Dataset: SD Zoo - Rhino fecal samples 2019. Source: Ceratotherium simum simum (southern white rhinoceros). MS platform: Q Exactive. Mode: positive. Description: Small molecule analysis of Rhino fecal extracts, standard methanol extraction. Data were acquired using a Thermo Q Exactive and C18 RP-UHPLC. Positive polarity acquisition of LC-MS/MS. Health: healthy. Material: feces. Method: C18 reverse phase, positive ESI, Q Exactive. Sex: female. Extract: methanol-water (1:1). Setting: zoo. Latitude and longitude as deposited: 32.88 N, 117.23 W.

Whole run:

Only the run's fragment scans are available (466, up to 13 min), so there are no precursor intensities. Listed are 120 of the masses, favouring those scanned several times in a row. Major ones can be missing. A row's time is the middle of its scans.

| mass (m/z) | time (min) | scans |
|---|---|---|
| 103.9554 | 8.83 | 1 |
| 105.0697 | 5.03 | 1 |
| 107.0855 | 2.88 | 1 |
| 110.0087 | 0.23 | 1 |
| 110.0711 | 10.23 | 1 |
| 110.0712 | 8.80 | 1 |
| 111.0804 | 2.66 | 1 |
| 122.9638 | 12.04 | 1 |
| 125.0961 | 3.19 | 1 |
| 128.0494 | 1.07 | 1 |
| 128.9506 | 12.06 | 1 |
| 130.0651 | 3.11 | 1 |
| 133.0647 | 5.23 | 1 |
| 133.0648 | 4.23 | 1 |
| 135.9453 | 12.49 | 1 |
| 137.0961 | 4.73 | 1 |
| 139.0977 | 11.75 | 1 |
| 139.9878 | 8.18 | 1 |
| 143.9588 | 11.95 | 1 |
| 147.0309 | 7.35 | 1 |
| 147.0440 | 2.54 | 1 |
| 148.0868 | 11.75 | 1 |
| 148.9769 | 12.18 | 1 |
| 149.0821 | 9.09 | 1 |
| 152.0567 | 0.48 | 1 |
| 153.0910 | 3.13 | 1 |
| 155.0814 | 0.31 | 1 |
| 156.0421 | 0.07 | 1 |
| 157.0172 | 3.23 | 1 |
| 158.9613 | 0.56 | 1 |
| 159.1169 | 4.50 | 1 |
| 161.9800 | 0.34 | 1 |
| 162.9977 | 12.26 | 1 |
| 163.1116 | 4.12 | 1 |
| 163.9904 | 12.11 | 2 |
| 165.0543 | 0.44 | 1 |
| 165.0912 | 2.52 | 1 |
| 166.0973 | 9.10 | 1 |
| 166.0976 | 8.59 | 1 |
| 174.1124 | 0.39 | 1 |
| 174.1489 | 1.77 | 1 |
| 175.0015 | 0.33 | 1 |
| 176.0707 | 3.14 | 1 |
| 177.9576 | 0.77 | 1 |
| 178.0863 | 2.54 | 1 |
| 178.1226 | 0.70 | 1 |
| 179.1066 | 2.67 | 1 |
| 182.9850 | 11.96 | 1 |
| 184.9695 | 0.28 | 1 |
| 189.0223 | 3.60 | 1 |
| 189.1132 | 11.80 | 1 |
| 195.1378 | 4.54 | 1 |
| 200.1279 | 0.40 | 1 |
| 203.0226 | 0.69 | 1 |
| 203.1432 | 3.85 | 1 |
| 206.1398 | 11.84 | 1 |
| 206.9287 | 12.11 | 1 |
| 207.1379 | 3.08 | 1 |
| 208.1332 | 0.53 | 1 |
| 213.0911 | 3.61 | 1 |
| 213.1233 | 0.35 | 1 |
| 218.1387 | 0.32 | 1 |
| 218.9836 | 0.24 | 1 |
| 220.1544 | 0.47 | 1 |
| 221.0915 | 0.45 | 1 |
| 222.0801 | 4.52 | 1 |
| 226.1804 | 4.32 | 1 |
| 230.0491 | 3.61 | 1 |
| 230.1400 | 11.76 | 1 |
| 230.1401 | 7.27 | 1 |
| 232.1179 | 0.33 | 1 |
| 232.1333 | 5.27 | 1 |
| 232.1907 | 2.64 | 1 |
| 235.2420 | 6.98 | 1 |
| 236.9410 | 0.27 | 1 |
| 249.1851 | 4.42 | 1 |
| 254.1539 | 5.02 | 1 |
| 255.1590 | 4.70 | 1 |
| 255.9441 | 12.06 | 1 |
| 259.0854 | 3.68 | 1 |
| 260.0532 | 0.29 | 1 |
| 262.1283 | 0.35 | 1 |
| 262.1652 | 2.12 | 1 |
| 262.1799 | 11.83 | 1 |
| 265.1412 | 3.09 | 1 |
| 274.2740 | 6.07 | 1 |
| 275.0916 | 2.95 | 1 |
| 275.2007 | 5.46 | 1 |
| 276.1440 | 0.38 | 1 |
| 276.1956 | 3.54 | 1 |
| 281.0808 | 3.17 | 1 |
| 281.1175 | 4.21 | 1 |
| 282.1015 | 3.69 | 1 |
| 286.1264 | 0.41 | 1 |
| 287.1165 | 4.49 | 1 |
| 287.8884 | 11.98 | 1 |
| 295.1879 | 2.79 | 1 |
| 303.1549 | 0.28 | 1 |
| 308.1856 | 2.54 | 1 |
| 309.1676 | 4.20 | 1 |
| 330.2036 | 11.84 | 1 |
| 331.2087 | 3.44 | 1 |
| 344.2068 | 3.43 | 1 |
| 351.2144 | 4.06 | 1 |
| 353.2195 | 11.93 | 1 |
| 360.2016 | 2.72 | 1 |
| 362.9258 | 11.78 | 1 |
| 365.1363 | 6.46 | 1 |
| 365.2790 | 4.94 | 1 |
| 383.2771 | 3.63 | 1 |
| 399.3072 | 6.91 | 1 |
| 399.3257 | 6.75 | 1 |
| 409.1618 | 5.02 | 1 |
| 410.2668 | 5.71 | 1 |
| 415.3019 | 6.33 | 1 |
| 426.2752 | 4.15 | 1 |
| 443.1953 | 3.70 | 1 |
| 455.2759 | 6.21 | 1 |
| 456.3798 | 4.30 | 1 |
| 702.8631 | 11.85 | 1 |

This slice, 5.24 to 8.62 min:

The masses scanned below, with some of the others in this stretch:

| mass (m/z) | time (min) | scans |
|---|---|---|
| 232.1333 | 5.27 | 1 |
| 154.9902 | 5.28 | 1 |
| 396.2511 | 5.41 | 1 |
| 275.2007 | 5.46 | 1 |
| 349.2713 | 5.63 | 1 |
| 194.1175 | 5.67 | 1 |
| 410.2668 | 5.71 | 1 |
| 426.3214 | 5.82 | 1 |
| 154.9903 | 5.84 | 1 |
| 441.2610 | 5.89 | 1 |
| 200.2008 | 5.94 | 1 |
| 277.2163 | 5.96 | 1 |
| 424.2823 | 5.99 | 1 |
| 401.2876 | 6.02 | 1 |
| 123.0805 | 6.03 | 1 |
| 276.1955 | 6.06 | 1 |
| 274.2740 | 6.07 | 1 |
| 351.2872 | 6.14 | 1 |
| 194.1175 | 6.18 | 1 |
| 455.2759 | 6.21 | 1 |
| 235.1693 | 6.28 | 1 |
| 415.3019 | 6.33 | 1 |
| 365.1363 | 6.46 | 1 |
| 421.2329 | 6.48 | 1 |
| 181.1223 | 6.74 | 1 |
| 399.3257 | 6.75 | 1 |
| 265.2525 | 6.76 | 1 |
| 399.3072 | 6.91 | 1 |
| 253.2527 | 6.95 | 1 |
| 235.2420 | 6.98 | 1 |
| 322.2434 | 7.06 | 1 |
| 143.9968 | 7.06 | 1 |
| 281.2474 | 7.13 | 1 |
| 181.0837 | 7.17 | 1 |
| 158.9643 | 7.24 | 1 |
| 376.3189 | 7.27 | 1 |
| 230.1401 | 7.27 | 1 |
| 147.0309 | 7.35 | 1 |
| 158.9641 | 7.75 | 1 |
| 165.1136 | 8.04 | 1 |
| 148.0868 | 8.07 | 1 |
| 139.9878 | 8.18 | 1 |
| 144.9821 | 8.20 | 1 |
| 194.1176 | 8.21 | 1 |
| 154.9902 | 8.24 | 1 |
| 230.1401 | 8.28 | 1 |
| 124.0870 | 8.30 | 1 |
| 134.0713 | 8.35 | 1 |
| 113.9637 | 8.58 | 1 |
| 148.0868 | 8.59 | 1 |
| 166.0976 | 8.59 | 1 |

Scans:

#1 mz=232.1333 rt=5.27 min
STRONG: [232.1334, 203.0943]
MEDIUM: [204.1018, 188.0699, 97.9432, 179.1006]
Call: Likely 7-Diethylamino-4-methylcoumarin, CCN(CC)c1ccc2c(C)cc(=O)oc2c1 (C14H17NO2, [M+H]+).
Peak formulas, by exact mass:
- 188.0699 C11H10NO2+ (C3H8 lost)
- 203.0943 C12H13NO2+•
- 204.1018 C12H14NO2+ (C2H4 lost)
- 232.1334 C14H18NO2+ precursor
Ranked candidates for C14H17NO2 [M+H]+:
- 7-Diethylamino-4-methylcoumarin, CCN(CC)c1ccc2c(C)cc(=O)oc2c1 85%
- not listed 15%

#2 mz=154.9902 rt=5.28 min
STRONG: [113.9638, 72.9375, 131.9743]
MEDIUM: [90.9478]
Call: Reads as inorganic or metal-containing ion.

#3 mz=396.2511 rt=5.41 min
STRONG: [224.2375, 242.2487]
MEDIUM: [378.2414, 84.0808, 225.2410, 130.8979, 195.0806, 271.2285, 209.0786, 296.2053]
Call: Likely formula C18H38NO6P ([M+H]+, ion C18H39NO6P+).
Peak formulas, by exact mass:
- 84.0808 C5H10N+
- 224.2375 C15H30N+
- 242.2487 C15H32NO+
- 378.2414 C18H37NO5P+ (H2O lost)

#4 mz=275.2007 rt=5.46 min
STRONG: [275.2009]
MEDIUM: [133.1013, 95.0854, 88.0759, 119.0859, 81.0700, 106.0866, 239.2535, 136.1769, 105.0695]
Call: Best ion formula, uncertain: C18H27O2+.
Peak formulas, by exact mass:
- 81.0700 C6H9+
- 95.0854 C7H11+
- 105.0695 C8H9+
- 119.0859 C9H11+
- 133.1013 C10H13+
- 275.2009 C18H27O2+ precursor

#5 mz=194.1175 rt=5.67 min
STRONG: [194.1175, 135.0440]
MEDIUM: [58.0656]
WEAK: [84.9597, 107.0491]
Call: Tentatively (4-carboxyphenyl)methyl-trimethylazanium, C[N+](C)(C)Cc1ccc(C(=O)O)cc1 (C11H16NO2, [M]+).
Peak formulas, by exact mass:
- 58.0656 C3H8N+
- 107.0491 C7H7O+ (C4H9NO lost)
- 135.0440 C8H7O2+ (C3H9N lost)
- 194.1175 C11H16NO2+ precursor
Ranked candidates for C11H16NO2 [M]+:
- (4-carboxyphenyl)methyl-trimethylazanium, C[N+](C)(C)Cc1ccc(C(=O)O)cc1 57%
- (3-carboxyphenyl)methyl-trimethylazanium, C[N+](C)(C)Cc1cccc(C(=O)O)c1 6%
- not listed 37%

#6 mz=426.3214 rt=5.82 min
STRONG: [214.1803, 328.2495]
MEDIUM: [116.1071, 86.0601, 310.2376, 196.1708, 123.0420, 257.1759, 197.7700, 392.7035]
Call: Ranked ion formulas (unconfirmed): C24H44NO5+, score 0.82. Assuming C24H44NO5+: peaks explained: 328.2495 C18H34NO4+, 310.2376 C18H32NO3+, 257.1759 C14H25O4+, 214.1803 C12H24NO2+. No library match.

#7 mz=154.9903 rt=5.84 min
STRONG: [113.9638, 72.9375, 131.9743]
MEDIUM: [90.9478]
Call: Reads as inorganic or metal-containing ion.

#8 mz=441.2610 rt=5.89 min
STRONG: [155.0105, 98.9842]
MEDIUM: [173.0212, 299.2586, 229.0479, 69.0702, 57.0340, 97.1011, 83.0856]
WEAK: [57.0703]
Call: A weak lead: LPG O-14:1, C20H41O8P, [M+H]+.
Peak formulas, by exact mass:
- 57.0340 C3H5O+
- 57.0703 C4H9+
- 69.0702 C5H9+
- 83.0856 C6H11+
- 97.1011 C7H13+
- 98.9842 H4O4P+
- 155.0105 C3H8O5P+
- 173.0212 C3H10O6P+
- 229.0479 C6H14O7P+
- 299.2586 C18H35O3+

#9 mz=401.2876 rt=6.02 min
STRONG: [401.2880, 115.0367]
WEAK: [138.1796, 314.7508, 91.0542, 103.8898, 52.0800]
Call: Likely formula C20H42O6 ([M+Na]+, ion C20H42NaO6+). This scan alone may not settle the call.
Peak formulas, by exact mass:
- 91.0542 C7H7+
- 115.0367 C3H8NaO3+
- 401.2880 C20H42NaO6+ precursor

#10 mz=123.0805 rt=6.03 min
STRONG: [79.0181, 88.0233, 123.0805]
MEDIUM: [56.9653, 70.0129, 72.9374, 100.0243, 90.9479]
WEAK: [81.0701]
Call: Likely formula C8H10O ([M+H]+, ion C8H11O+).

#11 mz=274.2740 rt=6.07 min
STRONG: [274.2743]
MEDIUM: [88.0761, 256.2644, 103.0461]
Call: Ion formula C16H36NO2+; adduct and structure open.
Peak formulas, by exact mass:
- 88.0761 C4H10NO+
- 256.2644 C16H34NO+ (H2O lost)
- 274.2743 C16H36NO2+ precursor

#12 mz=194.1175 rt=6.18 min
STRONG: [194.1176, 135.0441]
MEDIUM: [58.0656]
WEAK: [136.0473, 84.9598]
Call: Tentatively (4-carboxyphenyl)methyl-trimethylazanium, C[N+](C)(C)Cc1ccc(C(=O)O)cc1 (C11H16NO2, [M]+).
Peak formulas, by exact mass:
- 58.0656 C3H8N+
- 135.0441 C8H7O2+ (C3H9N lost)
- 194.1176 C11H16NO2+ precursor
Ranked candidates for C11H16NO2 [M]+:
- (4-carboxyphenyl)methyl-trimethylazanium, C[N+](C)(C)Cc1ccc(C(=O)O)cc1 57%
- (3-carboxyphenyl)methyl-trimethylazanium, C[N+](C)(C)Cc1cccc(C(=O)O)c1 6%
- not listed 37%

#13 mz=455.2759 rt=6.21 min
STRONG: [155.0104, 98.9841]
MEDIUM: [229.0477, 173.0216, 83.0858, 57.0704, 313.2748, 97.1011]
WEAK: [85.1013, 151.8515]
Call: A weak lead: LPG O-15:1, C21H43O8P, [M+H]+.
Peak formulas, by exact mass:
- 57.0704 C4H9+
- 83.0858 C6H11+
- 85.1013 C6H13+
- 97.1011 C7H13+
- 98.9841 H4O4P+
- 155.0104 C3H8O5P+
- 173.0216 C3H10O6P+
- 229.0477 C6H14O7P+
- 313.2748 C19H37O3+

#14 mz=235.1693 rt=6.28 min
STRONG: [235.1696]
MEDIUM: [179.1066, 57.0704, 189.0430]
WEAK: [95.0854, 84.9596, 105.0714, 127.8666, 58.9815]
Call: Likely 3,5-Ditert-butyl-4-hydroxybenzaldehyde, CC(C)(C)c1cc(C=O)cc(C(C)(C)C)c1O (C15H22O2, [M+H]+).
Peak formulas, by exact mass:
- 57.0704 C4H9+ (*C(C)(C)C)
- 95.0854 C7H11+
- 179.1066 C11H15O2+ (*c1cc(C=O)cc(C(C)(C)C)c1O)
- 235.1696 C15H23O2+ precursor
Ranked candidates for C15H22O2 [M+H]+:
- 3,5-Ditert-butyl-4-hydroxybenzaldehyde, CC(C)(C)c1cc(C=O)cc(C(C)(C)C)c1O 84%
- 3,5-Di-tert-butylsalicylaldehyde, CC(C)(C)c1cc(C=O)c(O)c(C(C)(C)C)c1 6%
- not listed 10%

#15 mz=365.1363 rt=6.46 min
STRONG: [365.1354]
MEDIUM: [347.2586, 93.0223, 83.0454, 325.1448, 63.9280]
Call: Best ion formula, uncertain: C20H22NaO5+. This scan alone may not settle the call.

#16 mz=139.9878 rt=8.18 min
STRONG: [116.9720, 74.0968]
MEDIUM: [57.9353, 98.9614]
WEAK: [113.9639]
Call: Reads as inorganic or metal-containing ion.

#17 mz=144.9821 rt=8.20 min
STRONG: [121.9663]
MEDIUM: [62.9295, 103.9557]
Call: Reads as inorganic or metal-containing ion.

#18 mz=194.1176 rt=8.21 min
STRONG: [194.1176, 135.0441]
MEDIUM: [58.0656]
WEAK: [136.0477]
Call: Tentatively (4-carboxyphenyl)methyl-trimethylazanium, C[N+](C)(C)Cc1ccc(C(=O)O)cc1 (C11H16NO2, [M]+).
Peak formulas, by exact mass:
- 58.0656 C3H8N+
- 135.0441 C8H7O2+ (C3H9N lost)
- 194.1176 C11H16NO2+ precursor
Ranked candidates for C11H16NO2 [M]+:
- (4-carboxyphenyl)methyl-trimethylazanium, C[N+](C)(C)Cc1ccc(C(=O)O)cc1 58%
- (3-carboxyphenyl)methyl-trimethylazanium, C[N+](C)(C)Cc1cccc(C(=O)O)c1 6%
- not listed 36%

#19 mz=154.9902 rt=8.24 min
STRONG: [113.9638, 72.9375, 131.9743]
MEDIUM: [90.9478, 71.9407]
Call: Reads as inorganic or metal-containing ion.

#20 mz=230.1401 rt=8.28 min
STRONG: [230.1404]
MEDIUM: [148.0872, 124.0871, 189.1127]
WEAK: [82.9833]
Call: Best ion formula, uncertain: C12H16N5+.
Peak formulas, by exact mass:
- 124.0871 C6H10N3+
- 148.0872 C8H10N3+ (C4H6N2 lost)
- 189.1127 C10H13N4+ (C2H3N lost)
- 230.1404 C12H16N5+ precursor

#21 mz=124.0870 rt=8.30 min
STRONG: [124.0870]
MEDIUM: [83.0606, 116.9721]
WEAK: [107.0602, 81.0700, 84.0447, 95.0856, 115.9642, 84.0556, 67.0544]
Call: Ion formula C6H10N3+; adduct and structure open.

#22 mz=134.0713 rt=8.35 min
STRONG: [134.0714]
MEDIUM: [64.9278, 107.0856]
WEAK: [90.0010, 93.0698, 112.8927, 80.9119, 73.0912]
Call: Best ion formula, uncertain: C7H8N3+. This scan alone may not settle the call.

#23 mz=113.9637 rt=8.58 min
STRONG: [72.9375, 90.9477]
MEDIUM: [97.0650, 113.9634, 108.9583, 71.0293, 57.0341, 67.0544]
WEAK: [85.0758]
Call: Reads as iron adduct ion (FeC2H4NO+).

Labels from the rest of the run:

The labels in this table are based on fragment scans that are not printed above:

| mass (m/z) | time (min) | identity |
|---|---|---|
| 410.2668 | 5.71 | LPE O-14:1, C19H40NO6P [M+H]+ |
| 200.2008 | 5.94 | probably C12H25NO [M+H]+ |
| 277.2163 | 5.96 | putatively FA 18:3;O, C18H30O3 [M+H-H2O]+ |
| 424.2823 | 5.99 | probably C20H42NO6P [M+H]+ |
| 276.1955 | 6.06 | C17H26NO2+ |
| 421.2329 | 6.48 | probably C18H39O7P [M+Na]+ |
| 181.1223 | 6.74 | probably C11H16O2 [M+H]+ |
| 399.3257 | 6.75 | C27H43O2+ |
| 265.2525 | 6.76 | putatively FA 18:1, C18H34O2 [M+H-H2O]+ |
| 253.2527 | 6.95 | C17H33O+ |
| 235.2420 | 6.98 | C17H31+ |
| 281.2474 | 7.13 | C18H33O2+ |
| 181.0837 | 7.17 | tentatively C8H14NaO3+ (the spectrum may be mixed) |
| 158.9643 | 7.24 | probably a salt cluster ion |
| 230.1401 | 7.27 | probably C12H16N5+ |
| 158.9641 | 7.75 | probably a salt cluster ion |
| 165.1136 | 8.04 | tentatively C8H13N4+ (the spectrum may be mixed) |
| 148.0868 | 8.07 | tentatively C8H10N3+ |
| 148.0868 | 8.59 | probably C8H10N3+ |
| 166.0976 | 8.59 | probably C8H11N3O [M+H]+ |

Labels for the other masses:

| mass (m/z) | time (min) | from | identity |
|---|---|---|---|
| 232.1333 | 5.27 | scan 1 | likely 7-Diethylamino-4-methylcoumarin, C14H17NO2 [M+H]+, usually a lab contaminant |
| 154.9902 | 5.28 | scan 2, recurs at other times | probably an inorganic or metal-containing ion (perhaps background, or a peak's tail) |
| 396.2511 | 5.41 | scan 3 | probably C18H38NO6P [M+H]+ |
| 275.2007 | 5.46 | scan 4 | tentatively C18H27O2+ |
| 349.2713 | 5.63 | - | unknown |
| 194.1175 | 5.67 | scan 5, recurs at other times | tentatively (4-carboxyphenyl)methyl-trimethylazanium, C11H16NO2 [M]+, usually a lab contaminant (perhaps background, or a peak's tail) |
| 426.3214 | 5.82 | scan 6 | unknown |
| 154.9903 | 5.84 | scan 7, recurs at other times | probably an inorganic or metal-containing ion (perhaps background, or a peak's tail) |
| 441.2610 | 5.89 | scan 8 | tentatively LPG O-14:1, C20H41O8P [M+H]+ |
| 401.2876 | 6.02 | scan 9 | probably C20H42O6 [M+Na]+ |
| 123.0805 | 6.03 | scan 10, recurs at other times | probably C8H10O [M+H]+ (perhaps background, or a peak's tail) |
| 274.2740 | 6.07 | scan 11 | C16H36NO2+ |
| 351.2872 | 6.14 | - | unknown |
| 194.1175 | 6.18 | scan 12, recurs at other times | tentatively (4-carboxyphenyl)methyl-trimethylazanium, C11H16NO2 [M]+, usually a lab contaminant (perhaps background, or a peak's tail) |
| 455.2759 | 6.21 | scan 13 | tentatively LPG O-15:1, C21H43O8P [M+H]+ |
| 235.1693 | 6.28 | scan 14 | likely 3,5-Ditert-butyl-4-hydroxybenzaldehyde, C15H22O2 [M+H]+, usually a lab contaminant |
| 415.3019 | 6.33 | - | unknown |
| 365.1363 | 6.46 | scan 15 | tentatively C20H22NaO5+ |
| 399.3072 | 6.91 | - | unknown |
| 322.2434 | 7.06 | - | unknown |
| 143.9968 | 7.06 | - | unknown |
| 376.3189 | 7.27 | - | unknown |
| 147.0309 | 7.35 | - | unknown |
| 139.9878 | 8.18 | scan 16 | probably an inorganic or metal-containing ion |
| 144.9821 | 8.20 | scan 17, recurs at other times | probably an inorganic or metal-containing ion (perhaps background, or a peak's tail) |
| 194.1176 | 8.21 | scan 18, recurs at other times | tentatively (4-carboxyphenyl)methyl-trimethylazanium, C11H16NO2 [M]+, usually a lab contaminant (perhaps background, or a peak's tail) |
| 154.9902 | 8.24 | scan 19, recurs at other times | probably an inorganic or metal-containing ion (perhaps background, or a peak's tail) |
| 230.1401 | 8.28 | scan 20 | tentatively C12H16N5+ |
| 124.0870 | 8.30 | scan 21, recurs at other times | probably C6H10N3+ (perhaps background, or a peak's tail) |
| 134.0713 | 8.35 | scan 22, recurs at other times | tentatively C7H8N3+ (perhaps background, or a peak's tail) |
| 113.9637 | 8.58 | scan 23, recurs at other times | probably an iron adduct ion (perhaps background, or a peak's tail) |